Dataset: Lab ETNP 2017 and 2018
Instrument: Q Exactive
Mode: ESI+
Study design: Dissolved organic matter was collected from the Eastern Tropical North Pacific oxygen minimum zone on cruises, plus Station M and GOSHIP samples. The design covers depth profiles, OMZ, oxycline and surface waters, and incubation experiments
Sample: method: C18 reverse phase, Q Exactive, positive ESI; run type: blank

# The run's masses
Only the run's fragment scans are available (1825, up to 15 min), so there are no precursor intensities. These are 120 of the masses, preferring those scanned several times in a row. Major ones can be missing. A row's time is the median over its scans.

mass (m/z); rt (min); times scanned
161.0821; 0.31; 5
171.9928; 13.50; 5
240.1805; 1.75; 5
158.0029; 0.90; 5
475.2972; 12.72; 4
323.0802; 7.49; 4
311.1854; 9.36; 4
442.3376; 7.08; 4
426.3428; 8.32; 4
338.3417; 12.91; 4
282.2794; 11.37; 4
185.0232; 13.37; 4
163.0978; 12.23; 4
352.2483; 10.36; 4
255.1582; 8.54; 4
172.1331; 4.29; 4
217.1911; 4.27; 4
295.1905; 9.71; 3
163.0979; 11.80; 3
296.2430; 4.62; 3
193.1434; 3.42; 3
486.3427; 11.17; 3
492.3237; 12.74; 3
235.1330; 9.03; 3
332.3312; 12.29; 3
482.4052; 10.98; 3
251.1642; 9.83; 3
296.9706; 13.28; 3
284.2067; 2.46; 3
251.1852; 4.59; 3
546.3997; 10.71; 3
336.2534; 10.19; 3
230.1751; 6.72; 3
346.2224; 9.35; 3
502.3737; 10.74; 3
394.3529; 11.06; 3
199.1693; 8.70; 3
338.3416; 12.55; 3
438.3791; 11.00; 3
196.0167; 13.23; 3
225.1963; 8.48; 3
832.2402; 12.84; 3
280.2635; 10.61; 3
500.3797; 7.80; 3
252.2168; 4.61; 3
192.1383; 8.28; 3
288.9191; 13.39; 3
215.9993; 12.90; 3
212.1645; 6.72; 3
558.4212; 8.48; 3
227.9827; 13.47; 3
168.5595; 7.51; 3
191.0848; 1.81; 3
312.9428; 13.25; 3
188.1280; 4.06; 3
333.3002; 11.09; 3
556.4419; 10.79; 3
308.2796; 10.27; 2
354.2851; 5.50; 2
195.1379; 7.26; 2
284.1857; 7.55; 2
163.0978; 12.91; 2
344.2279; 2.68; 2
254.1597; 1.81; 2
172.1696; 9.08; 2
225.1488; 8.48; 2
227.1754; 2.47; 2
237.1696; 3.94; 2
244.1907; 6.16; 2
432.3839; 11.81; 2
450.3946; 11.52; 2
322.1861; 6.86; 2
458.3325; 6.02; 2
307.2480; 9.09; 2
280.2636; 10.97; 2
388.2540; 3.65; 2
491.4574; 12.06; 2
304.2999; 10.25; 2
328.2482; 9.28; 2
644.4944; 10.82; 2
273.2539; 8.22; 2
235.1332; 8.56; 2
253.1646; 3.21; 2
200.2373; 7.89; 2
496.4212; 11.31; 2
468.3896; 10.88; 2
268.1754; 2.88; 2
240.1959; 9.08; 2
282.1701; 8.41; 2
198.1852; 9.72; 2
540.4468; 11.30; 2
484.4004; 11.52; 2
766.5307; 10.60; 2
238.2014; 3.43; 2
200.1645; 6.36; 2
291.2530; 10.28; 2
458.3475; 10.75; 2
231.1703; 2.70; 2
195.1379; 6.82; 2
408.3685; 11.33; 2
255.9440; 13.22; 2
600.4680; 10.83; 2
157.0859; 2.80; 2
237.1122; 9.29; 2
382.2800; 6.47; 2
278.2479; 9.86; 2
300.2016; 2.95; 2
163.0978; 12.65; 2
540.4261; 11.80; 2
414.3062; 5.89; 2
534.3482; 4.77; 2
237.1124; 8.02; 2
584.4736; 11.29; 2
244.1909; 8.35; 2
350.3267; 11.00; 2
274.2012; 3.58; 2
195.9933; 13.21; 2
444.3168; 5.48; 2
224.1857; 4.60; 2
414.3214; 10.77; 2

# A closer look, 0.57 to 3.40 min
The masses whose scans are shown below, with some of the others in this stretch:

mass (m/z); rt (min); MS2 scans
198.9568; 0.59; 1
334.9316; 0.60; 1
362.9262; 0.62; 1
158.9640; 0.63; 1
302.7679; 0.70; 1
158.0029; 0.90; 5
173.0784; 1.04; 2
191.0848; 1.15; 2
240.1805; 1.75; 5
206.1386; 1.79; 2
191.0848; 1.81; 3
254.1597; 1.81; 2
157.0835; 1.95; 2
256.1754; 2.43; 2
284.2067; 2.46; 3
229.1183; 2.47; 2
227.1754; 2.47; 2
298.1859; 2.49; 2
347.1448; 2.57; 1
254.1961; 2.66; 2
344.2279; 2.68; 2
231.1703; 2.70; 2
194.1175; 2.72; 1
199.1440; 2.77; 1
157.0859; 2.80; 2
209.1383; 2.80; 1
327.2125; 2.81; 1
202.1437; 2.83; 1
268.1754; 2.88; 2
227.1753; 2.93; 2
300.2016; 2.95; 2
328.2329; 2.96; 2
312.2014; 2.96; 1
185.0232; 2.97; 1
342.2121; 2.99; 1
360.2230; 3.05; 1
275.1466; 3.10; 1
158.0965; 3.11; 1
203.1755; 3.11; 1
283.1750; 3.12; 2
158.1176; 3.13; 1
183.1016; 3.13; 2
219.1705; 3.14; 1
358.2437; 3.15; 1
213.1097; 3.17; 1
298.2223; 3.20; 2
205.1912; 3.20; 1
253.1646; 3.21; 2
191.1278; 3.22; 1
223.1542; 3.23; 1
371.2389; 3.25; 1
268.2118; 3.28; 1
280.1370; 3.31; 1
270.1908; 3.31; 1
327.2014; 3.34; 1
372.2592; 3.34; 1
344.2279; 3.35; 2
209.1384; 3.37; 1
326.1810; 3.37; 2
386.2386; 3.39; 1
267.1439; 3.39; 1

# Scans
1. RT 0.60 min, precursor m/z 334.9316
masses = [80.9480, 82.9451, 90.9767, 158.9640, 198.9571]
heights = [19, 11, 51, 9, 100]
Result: Likely salt cluster ion: C4H5O9Na6+.

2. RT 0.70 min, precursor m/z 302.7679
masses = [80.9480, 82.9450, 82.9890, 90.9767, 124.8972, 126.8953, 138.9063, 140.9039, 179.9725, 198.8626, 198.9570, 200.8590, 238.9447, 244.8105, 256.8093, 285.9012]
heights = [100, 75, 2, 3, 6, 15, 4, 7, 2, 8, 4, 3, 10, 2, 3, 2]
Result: Reads as inorganic or metal-containing ion.

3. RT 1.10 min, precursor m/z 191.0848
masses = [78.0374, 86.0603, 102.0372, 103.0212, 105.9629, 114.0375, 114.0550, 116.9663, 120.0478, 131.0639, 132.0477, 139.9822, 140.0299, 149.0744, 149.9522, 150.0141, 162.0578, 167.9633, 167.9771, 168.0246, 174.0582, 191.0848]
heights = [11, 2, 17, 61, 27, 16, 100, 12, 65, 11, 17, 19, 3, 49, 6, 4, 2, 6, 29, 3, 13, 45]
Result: Likely formula C7H14N2O2S ([M+H]+, ion C7H15N2O2S+).
Assigned peaks: 78.0374 C2H8NS+; 102.0372 C4H8NS+ (C3H7NO2 lost); 103.0212 C4H7OS+ (C3H8N2O lost); 114.0375 C5H8NS+ (C2H7NO2 lost); 114.0550 C5H8NO2+ (C2H7NS lost); 120.0478 C4H10NOS+ (C3H5NO lost); 131.0639 C5H11N2S+ (C2H4O2 lost); 132.0477 C5H10NOS+ (C2H5NO lost); 149.0744 C5H13N2OS+ (C2H2O lost); 174.0582 C7H12NO2S+ (NH3 lost); 191.0848 C7H15N2O2S+ (precursor)
Possible structures for C7H14N2O2S [M+H]+ (probability): S-[2-(3-aminopropanoylamino)ethyl] ethanethioate, CC(=O)SCCNC(=O)CCN: 0.25; CC(=O)NCCC(=O)SCCN (in silico): 0.04; not listed: 0.71

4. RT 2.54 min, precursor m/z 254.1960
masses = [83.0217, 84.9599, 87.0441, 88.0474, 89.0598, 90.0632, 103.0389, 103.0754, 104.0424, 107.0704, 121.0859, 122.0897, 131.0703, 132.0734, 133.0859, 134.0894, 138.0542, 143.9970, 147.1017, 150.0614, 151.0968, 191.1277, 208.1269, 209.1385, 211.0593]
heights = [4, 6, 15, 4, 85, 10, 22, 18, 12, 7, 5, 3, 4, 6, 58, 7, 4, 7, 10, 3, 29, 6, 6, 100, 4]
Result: Likely formula C11H24O5 ([M+NH4]+, ion C11H28NO5+). Class: Organooxygen compounds.
Assigned peaks: 87.0441 C4H7O2+; 89.0598 C4H9O2+; 103.0389 C4H7O3+; 103.0754 C5H11O2+; 107.0704 C4H11O3+; 121.0859 C5H13O3+; 131.0703 C6H11O3+; 133.0859 C6H13O3+; 151.0968 C6H15O4+; 191.1277 C9H19O4+; 209.1385 C9H21O5+ (C2H7N lost)

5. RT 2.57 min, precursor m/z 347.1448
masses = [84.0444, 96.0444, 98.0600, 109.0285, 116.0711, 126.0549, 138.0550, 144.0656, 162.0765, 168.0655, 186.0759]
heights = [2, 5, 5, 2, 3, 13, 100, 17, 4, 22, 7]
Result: [M+H-H2O]+ of C14H24N2O9; best candidate, uncertain: (NAM)-A, CC(=O)NC1C(O)OC(CO)C(O)C1OC(C)C(=O)NC(C)C(=O)O. Class: Organooxygen compounds.
Assigned peaks: 96.0444 C5H6NO+; 98.0600 C5H8NO+; 126.0549 C6H8NO2+; 138.0550 C7H8NO2+; 144.0656 C6H10NO3+; 168.0655 C8H10NO3+; 186.0759 C8H12NO4+
Possible structures for C14H24N2O9 [M+H-H2O]+ (probability): (NAM)-A, CC(=O)NC1C(O)OC(CO)C(O)C1OC(C)C(=O)NC(C)C(=O)O: 0.51; not listed: 0.49

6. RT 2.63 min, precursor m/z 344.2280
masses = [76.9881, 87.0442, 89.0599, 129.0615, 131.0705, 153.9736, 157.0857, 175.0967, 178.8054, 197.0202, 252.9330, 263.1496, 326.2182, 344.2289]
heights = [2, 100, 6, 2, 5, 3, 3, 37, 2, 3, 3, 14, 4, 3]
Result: Tentatively heptaethylene glycol, OCCOCCOCCOCCOCCOCCOCCO or a related isomer (C14H30O8, [M+NH4]+).
Assigned peaks: 87.0442 C4H7O2+; 89.0599 C4H9O2+; 131.0705 C6H11O3+; 175.0967 C8H15O4+; 263.1496 C12H23O6+; 344.2289 C14H34NO8+ (precursor)
Possible structures for C14H30O8 [M+NH4]+ (probability): heptaethylene glycol, OCCOCCOCCOCCOCCOCCOCCO: 0.44; not listed: 0.56

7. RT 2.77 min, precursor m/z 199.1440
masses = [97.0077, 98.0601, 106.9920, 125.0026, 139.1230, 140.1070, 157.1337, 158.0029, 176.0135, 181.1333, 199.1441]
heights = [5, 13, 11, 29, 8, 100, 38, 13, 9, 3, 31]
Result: Likely formula C10H18N2O2 ([M+H]+, ion C10H19N2O2+).
Assigned peaks: 98.0601 C5H8NO+; 139.1230 C8H15N2+ (C2H4O2 lost); 140.1070 C8H14NO+ (C2H5NO lost); 157.1337 C8H17N2O+ (C2H2O lost); 199.1441 C10H19N2O2+ (precursor)
Possible structures for C10H18N2O2 [M+H]+ (probability): CC(=O)NCCCCN1CCCC1=O (in silico): 0.08; N-(4-acetamidobutyl)-2-methylprop-2-enamide, C=C(C)C(=O)NCCCCNC(C)=O: 0.06; CC=CC(=O)NCCCCNC(C)=O (in silico): 0.04; N-(5-acetamidopentyl)prop-2-enamide, C=CC(=O)NCCCCCNC(C)=O (in silico): 0.04; not listed: 0.78

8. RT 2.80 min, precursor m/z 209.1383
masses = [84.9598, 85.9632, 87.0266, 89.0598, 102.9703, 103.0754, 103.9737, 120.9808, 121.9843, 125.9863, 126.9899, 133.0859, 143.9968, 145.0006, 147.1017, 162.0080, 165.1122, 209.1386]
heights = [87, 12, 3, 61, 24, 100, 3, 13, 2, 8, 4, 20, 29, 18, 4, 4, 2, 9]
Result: Tentatively COCCOCCOCCOCCO or a related isomer (C9H20O5, [M+H]+). Much of the strong signal is not assigned to this ion.

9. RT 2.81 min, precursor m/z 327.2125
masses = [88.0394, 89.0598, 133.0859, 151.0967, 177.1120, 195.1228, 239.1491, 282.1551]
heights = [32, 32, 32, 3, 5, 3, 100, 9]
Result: Likely formula C13H27NO7 ([M+NH4]+, ion C13H31N2O7+).
Assigned peaks: 88.0394 C3H6NO2+; 89.0598 C4H9O2+; 133.0859 C6H13O3+; 177.1120 C8H17O4+; 239.1491 C10H23O6+ (C3H8N2O lost); 282.1551 C11H24NO7+ (C2H7N lost)

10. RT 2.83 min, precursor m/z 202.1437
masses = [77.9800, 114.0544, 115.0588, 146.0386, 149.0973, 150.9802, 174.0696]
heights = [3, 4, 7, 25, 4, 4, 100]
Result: Best ion formula, uncertain: C10H20NO3+. This scan alone may not settle the call. Much of the strong signal is not assigned to this ion.

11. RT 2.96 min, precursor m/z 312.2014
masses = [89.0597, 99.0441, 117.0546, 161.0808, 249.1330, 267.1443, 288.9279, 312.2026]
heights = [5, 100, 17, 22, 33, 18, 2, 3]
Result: Tentatively CCOC(=O)CCOCCOCCOCCOCCO or a related isomer (C13H26O7, [M+NH4]+).
Assigned peaks: 89.0597 C4H9O2+; 99.0441 C5H7O2+; 117.0546 C5H9O3+; 161.0808 C7H13O4+; 249.1330 C11H21O6+; 267.1443 C11H23O7+ (C2H7N lost); 312.2026 C13H30NO7+ (precursor)
Possible structures for C13H26O7 [M+NH4]+ (probability): CCOC(=O)CCOCCOCCOCCOCCO: 0.35; CCOCCOCCOCCOCCOCCC(=O)O: 0.24; not listed: 0.41

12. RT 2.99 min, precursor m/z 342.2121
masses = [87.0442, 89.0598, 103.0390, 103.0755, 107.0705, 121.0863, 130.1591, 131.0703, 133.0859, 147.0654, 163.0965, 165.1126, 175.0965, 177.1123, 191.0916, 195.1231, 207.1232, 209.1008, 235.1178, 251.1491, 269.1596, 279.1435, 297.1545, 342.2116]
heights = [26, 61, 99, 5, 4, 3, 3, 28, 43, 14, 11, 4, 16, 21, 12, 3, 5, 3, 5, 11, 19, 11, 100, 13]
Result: Tentatively CCOC(=O)COCCOCCOCCOCCOCCO or a related isomer (C14H28O8, [M+NH4]+).
Assigned peaks: 87.0442 C4H7O2+; 89.0598 C4H9O2+; 103.0390 C4H7O3+; 103.0755 C5H11O2+; 131.0703 C6H11O3+; 133.0859 C6H13O3+; 147.0654 C6H11O4+; 163.0965 C7H15O4+; 165.1126 C7H17O4+; 175.0965 C8H15O4+; 177.1123 C8H17O4+; 207.1232 C9H19O5+; 251.1491 C11H23O6+ (C3H9NO2 lost); 269.1596 C11H25O7+ (C3H7NO lost); 279.1435 C12H23O7+; 297.1545 C12H25O8+ (C2H7N lost); 342.2116 C14H32NO8+ (precursor)
Possible structures for C14H28O8 [M+NH4]+ (probability): CCOC(=O)COCCOCCOCCOCCOCCO: 0.42; not listed: 0.58

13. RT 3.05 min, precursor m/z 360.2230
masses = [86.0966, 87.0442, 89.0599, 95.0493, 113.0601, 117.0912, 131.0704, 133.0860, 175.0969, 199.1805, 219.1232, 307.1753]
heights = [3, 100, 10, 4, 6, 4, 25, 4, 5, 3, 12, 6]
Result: Best ion formula, uncertain: C14H34NO9+. Another ion of the same compound would help confirm this.
Assigned peaks: 87.0442 C4H7O2+; 89.0599 C4H9O2+; 95.0493 C6H7O+; 113.0601 C6H9O2+; 117.0912 C6H13O2+; 131.0704 C6H11O3+; 133.0860 C6H13O3+; 175.0969 C8H15O4+; 307.1753 C14H27O7+ (2 H2O + NH3 lost)

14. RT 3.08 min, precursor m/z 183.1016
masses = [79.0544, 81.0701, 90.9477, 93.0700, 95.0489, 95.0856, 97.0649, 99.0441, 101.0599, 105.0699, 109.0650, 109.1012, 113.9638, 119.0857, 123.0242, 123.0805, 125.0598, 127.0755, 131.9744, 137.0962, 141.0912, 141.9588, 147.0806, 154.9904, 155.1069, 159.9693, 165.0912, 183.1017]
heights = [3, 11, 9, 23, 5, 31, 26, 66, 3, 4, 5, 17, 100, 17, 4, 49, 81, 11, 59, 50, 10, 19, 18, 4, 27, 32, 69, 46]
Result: Likely formula C10H14O3 ([M+H]+, ion C10H15O3+).
Assigned peaks: 81.0701 C6H9+; 93.0700 C7H9+ (C3H6O3 lost); 95.0489 C6H7O+ (C4H8O2 lost); 95.0856 C7H11+ (C3H4O3 lost); 97.0649 C6H9O+ (C4H6O2 lost); 99.0441 C5H7O2+ (C5H8O lost); 109.0650 C7H9O+ (C3H6O2 lost); 109.1012 C8H13+ (C2H2O3 lost); 119.0857 C9H11+ (CH2O2 + H2O lost); 123.0805 C8H11O+ (C2H4O2 lost); 125.0598 C7H9O2+ (C3H6O lost); 127.0755 C7H11O2+ (C3H4O lost); 137.0962 C9H13O+ (CH2O2 lost); 141.0912 C8H13O2+ (C2H2O lost); 147.0806 C10H11O+ (2 H2O lost); 155.1069 C9H15O2+ (CO lost); 165.0912 C10H13O2+ (H2O lost); 183.1017 C10H15O3+ (precursor)

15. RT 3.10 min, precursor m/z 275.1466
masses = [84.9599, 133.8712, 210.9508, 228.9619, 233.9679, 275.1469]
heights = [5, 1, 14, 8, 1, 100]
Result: The ion is C11H24NaO6+. Another ion of the same compound would help confirm this.

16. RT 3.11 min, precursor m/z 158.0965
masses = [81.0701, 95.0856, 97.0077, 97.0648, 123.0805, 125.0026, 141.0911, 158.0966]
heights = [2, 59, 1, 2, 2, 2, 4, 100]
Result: Best ion formula, uncertain: C11H12N+.

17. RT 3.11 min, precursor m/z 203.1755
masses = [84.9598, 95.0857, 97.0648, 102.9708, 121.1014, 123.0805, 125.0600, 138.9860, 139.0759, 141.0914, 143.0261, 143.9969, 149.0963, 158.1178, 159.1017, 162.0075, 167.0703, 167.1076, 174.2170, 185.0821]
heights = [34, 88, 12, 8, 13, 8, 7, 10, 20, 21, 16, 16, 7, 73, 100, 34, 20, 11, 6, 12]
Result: Best ion formula, uncertain: C10H23N2O2+. Another ion of the same compound would help confirm this. Much of the strong signal is not assigned to this ion.

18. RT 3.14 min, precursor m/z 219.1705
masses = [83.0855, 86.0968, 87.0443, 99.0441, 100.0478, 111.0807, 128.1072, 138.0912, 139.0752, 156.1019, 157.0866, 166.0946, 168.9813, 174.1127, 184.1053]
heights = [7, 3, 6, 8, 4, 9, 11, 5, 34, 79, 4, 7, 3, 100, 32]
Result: Likely formula C10H19NO3 ([M+NH4]+, ion C10H23N2O3+).
Assigned peaks: 83.0855 C6H11+; 87.0443 C4H7O2+; 99.0441 C5H7O2+; 111.0807 C7H11O+; 128.1072 C7H14NO+ (C3H9NO2 lost); 138.0912 C8H12NO+; 156.1019 C8H14NO2+; 174.1127 C8H16NO3+ (C2H7N lost)

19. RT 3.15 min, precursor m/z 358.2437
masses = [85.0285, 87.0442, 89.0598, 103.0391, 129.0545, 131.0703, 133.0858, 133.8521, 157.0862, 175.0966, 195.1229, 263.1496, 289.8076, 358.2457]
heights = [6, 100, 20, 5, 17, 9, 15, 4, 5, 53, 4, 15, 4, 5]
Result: Best ion formula, uncertain: C15H36NO8+. This spectrum alone may not be enough to confirm it.
Assigned peaks: 85.0285 C4H5O2+; 87.0442 C4H7O2+; 89.0598 C4H9O2+; 103.0391 C4H7O3+; 129.0545 C6H9O3+; 131.0703 C6H11O3+; 133.0858 C6H13O3+; 157.0862 C8H13O3+; 175.0966 C8H15O4+; 195.1229 C8H19O5+; 263.1496 C12H23O6+; 358.2457 C15H36NO8+ (precursor)

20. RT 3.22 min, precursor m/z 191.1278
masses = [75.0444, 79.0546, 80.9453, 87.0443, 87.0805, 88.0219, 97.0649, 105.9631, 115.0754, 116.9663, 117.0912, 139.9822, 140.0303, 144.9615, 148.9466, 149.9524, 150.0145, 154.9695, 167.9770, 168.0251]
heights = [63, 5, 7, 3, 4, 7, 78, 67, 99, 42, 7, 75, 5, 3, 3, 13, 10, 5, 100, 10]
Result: The ion is C9H19O4+. Much of the strong signal is not assigned to this ion.

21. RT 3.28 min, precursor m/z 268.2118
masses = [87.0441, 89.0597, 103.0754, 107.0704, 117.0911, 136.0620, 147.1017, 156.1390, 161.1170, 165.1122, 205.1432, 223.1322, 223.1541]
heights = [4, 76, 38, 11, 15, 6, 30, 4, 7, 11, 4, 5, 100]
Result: Likely formula C12H26O5 ([M+NH4]+, ion C12H30NO5+).
Assigned peaks: 89.0597 C4H9O2+; 103.0754 C5H11O2+; 107.0704 C4H11O3+; 117.0911 C6H13O2+; 147.1017 C7H15O3+; 165.1122 C7H17O4+; 223.1541 C10H23O5+ (C2H7N lost)

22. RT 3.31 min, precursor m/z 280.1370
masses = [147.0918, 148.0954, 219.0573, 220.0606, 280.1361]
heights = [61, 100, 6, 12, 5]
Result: Best ion formula, uncertain: C14H19N2O4+. The selected precursor is its M+1 isotope peak.

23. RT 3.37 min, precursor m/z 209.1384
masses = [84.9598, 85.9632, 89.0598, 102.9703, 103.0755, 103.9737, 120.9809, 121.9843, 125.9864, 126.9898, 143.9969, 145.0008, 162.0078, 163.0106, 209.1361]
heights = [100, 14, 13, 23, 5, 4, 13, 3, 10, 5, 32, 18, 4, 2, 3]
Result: The ion is C9H21O5+. This scan alone may not settle the call. Much of the strong signal is not assigned to this ion.

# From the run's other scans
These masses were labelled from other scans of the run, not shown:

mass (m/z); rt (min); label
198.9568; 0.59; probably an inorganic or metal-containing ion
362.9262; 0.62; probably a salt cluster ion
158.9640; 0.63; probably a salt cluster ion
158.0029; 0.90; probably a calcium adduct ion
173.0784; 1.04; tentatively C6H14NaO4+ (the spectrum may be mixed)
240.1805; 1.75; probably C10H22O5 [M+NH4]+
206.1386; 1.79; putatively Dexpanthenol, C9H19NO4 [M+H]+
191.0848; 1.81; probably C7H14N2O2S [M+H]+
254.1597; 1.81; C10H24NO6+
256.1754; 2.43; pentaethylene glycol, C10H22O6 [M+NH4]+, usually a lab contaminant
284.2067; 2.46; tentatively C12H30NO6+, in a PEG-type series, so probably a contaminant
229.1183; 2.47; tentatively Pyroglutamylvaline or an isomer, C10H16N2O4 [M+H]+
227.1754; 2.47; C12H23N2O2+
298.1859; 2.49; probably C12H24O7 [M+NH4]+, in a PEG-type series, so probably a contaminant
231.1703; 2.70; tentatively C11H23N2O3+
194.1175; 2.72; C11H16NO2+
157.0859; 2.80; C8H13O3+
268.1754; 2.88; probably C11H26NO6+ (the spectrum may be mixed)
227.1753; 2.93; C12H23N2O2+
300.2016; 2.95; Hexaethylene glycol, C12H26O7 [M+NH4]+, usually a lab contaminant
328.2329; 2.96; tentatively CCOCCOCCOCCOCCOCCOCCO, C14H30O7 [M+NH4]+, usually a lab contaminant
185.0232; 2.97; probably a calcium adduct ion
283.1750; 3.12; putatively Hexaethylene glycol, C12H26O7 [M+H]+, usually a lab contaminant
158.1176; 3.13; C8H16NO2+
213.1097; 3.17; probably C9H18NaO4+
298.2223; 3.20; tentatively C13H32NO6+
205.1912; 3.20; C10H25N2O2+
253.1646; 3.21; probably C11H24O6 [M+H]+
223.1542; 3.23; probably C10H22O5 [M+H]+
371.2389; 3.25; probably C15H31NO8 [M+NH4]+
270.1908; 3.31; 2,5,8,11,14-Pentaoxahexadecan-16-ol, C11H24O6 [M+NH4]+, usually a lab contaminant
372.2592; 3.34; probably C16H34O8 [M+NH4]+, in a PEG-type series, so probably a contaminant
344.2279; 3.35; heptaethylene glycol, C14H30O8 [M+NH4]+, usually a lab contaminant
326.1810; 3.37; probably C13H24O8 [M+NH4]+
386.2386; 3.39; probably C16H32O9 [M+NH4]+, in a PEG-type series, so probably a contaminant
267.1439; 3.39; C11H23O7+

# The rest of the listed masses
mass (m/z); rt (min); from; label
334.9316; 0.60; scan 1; probably a salt cluster ion
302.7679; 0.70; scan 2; probably an inorganic or metal-containing ion
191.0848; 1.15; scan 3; probably C7H14N2O2S [M+H]+
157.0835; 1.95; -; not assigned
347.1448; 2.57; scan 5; tentatively (NAM)-A, C14H24N2O9 [M+H-H2O]+
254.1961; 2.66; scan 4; probably C11H24O5 [M+NH4]+
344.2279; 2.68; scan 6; tentatively heptaethylene glycol or an isomer, C14H30O8 [M+NH4]+, usually a lab contaminant
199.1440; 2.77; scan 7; probably C10H18N2O2 [M+H]+
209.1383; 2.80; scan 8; tentatively COCCOCCOCCOCCO or an isomer, C9H20O5 [M+H]+ (the spectrum may be mixed), usually a lab contaminant
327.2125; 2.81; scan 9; probably C13H27NO7 [M+NH4]+
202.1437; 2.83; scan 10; tentatively C10H20NO3+ (the spectrum may be mixed)
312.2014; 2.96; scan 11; tentatively CCOC(=O)CCOCCOCCOCCOCCO or an isomer, C13H26O7 [M+NH4]+, usually a lab contaminant
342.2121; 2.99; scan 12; tentatively CCOC(=O)COCCOCCOCCOCCOCCO or an isomer, C14H28O8 [M+NH4]+, usually a lab contaminant
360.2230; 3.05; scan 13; tentatively C14H34NO9+
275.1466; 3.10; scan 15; probably C11H24NaO6+
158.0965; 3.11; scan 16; tentatively C11H12N+
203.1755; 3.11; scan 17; tentatively C10H23N2O2+ (the spectrum may be mixed)
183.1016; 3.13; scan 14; probably C10H14O3 [M+H]+
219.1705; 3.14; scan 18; probably C10H19NO3 [M+NH4]+
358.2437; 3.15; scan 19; tentatively C15H36NO8+, in a PEG-type series, so probably a contaminant
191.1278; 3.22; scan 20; probably C9H19O4+ (the spectrum may be mixed)
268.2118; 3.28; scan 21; probably C12H26O5 [M+NH4]+
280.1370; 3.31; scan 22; perhaps an isotope peak of C14H19N2O4+
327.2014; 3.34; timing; probably [M+H]+ of the molecule that gives 344.2279 (heptaethylene glycol), usually a lab contaminant
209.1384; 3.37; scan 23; probably C9H21O5+ (the spectrum may be mixed)

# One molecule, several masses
- At 3.35 min, 2 masses probably come from one molecule, heptaethylene glycol (C14H30O8), usually a lab contaminant: 344.2279 [M+NH4]+ and 327.2014 [M+H]+.